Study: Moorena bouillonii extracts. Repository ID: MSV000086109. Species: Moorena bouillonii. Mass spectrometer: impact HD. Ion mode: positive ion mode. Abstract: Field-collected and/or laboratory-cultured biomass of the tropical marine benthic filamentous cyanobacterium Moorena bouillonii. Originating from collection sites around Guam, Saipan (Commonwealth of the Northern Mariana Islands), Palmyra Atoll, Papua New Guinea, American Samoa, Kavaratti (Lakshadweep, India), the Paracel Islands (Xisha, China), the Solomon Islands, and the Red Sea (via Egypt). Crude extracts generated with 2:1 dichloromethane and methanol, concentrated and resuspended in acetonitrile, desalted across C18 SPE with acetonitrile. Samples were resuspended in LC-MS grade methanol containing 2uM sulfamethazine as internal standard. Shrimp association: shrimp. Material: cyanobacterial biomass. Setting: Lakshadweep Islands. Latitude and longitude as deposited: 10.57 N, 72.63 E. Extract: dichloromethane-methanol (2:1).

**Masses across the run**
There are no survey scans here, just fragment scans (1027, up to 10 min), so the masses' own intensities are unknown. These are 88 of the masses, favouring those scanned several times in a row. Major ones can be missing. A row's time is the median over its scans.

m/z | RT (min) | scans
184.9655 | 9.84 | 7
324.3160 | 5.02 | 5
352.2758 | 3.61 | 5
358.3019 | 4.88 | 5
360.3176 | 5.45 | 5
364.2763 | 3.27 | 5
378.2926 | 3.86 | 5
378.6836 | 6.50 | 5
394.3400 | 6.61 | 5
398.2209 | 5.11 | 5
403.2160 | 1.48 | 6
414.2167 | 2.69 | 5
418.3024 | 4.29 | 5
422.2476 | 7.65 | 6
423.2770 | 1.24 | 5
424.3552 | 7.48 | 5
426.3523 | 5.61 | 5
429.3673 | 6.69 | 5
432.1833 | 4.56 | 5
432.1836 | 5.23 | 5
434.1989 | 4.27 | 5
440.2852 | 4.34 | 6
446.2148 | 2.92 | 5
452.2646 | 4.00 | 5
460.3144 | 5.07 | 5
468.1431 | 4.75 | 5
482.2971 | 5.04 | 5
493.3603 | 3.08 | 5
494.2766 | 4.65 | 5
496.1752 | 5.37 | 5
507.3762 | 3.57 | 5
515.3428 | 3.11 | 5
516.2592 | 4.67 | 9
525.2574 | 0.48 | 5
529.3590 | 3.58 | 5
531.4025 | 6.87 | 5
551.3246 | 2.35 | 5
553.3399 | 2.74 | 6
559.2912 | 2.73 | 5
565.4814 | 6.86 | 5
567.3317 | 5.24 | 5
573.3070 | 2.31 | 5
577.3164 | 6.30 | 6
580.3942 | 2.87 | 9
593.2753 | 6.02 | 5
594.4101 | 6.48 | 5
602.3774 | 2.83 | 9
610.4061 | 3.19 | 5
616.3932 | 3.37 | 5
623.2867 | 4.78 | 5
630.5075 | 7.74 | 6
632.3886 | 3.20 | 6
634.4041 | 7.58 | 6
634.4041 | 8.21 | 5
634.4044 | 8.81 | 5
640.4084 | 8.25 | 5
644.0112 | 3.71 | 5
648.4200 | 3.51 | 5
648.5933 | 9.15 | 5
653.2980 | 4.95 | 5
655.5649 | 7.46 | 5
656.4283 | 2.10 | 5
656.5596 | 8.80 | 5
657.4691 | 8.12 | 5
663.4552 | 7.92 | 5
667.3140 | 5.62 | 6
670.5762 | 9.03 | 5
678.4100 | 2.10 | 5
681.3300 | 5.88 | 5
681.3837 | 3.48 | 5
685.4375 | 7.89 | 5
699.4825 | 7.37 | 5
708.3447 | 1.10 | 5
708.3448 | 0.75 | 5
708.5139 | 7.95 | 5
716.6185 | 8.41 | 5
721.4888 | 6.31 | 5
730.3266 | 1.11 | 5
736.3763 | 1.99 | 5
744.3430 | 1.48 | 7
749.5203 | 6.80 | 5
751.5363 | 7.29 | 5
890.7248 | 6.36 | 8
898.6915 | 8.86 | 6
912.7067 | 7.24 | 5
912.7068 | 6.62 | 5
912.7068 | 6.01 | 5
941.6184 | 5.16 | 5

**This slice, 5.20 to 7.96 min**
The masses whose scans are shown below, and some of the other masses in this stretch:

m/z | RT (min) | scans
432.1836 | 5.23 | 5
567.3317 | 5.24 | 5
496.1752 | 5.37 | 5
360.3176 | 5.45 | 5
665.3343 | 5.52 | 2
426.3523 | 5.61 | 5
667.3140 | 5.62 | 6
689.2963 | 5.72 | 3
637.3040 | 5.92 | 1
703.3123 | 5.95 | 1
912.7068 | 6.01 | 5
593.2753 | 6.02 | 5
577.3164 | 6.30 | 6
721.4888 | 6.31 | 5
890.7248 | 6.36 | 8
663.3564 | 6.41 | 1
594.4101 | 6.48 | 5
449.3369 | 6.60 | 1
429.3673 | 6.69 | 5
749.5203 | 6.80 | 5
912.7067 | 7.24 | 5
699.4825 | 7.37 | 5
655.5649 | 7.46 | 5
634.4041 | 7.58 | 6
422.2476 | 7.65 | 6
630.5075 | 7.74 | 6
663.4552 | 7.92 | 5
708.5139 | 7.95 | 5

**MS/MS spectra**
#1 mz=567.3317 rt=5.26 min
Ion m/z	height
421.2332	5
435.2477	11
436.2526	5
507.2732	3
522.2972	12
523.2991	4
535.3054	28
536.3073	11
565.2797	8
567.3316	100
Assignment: Neutral losses: CH4O to 535.3054. Formula: undetermined. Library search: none.

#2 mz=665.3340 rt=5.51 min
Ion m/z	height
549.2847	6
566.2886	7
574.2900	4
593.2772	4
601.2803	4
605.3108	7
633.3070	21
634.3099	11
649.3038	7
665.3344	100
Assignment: Likely formula C39H44N4O6 ([M+H]+, ion C39H45N4O6+).
Peak formulas, by exact mass: 549.2847 = C34H37N4O3+ (loss of C5H8O3) | 574.2900 = C33H40N3O6+ (loss of C6H5N) | 601.2803 = C37H37N4O4+ | 605.3108 = C37H41N4O4+ (loss of C2H4O2) | 633.3070 = C38H41N4O5+ (loss of CH4O) | 649.3038 = C38H41N4O6+ (loss of CH4) | 665.3344 = precursor

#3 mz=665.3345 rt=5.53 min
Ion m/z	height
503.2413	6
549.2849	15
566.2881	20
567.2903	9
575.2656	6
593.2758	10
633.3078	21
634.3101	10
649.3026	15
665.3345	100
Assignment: Likely formula C39H44N4O6 ([M+H]+, ion C39H45N4O6+). Class: Tetrapyrroles and derivatives.
Peak formulas, by exact mass: 549.2849 = C34H37N4O3+ (loss of C5H8O3) | 575.2656 = C35H35N4O4+ (loss of C4H10O2) | 593.2758 = C35H37N4O5+ (loss of C4H8O) | 633.3078 = C38H41N4O5+ (loss of CH4O) | 649.3026 = C38H41N4O6+ (loss of CH4) | 665.3345 = precursor

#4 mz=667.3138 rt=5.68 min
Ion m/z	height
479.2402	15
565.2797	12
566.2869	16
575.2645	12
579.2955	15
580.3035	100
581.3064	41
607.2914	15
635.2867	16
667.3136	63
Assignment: Ion formula probably C38H43N4O7+. This scan alone may not settle the call.

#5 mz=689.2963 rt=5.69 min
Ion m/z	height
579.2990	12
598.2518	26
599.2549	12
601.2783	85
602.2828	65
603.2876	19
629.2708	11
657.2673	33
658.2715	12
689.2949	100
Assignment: Likely formula C38H42N4O7 ([M+Na]+, ion C38H42N4NaO7+). Another ion of the same compound would help confirm this.
Peak formulas, by exact mass: 579.2990 = C37H41NO5+• | 598.2518 = C32H37N3NaO7+ (loss of C6H5N) | 601.2783 = C35H38N4NaO4+ (loss of C3H4O3) | 657.2673 = C37H38N4NaO6+ (loss of CH4O) | 689.2949 = precursor

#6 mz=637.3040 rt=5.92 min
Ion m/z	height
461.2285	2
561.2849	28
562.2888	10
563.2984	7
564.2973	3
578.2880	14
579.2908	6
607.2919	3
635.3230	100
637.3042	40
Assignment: Ion formula probably C37H41N4O6+.

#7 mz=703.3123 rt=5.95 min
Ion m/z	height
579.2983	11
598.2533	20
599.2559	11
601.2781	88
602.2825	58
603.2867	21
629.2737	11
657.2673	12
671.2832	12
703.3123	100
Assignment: Neutral losses: CH4O to 671.2832, C2H6O to 657.2673. Formula: undetermined. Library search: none.

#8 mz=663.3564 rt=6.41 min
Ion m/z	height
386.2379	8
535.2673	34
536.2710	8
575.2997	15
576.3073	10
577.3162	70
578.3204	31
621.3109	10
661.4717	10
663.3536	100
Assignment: Formula: undetermined. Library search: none.

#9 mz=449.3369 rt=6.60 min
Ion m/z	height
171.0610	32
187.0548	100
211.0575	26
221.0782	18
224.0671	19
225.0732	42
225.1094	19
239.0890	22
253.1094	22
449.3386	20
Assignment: Formula: undetermined. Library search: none.

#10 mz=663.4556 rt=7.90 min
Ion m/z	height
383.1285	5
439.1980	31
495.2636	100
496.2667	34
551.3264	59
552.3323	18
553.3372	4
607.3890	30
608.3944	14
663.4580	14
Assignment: Tris(2,4-di-tert-butylphenyl)phosphate, C42H63O4P, [M+H]+, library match (level 2). SMILES CC(C)(C)c1ccc(OP(=O)(Oc2ccc(C(C)(C)C)cc2C(C)(C)C)Oc2ccc(C(C)(C)C)cc2C(C)(C)C)c(C(C)(C)C)c1.
Peak formulas, by exact mass: 551.3264 = C34H48O4P+ (loss of C8H16) | 607.3890 = C38H56O4P+ (loss of C4H8) | 663.4580 = precursor

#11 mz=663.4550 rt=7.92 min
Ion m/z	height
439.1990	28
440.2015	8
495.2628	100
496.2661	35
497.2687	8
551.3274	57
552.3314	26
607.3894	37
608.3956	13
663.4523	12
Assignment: [M+H]+, C42H63O4P, CC(C)(C)c1ccc(OP(=O)(Oc2ccc(C(C)(C)C)cc2C(C)(C)C)Oc2ccc(C(C)(C)C)cc2C(C)(C)C)c(C(C)(C)C)c1, Tris(2,4-di-tert-butylphenyl)phosphate [level 2].
Peak formulas, by exact mass: 551.3274 = C34H48O4P+ (loss of C8H16) | 607.3894 = C38H56O4P+ (loss of C4H8) | 663.4523 = precursor

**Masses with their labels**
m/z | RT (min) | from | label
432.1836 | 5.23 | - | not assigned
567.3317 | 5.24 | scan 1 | not assigned
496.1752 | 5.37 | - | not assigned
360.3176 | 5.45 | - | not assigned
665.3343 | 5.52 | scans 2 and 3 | probably C39H44N4O6 [M+H]+
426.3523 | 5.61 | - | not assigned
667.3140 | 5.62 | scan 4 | tentatively C38H43N4O7+
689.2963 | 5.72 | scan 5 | probably C38H42N4O7 [M+Na]+
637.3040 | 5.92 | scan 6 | tentatively C37H41N4O6+
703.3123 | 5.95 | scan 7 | not assigned
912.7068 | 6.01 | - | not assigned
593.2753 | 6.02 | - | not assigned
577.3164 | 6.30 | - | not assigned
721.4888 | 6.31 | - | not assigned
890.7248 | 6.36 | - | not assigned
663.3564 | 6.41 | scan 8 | not assigned
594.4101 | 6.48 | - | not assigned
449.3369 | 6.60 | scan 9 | not assigned
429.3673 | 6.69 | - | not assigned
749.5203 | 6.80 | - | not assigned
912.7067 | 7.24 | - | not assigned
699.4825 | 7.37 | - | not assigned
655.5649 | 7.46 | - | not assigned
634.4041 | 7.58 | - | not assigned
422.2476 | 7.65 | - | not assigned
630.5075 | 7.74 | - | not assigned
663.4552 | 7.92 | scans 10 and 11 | putatively Tris(2,4-di-tert-butylphenyl)phosphate, C42H63O4P [M+H]+, usually a lab contaminant
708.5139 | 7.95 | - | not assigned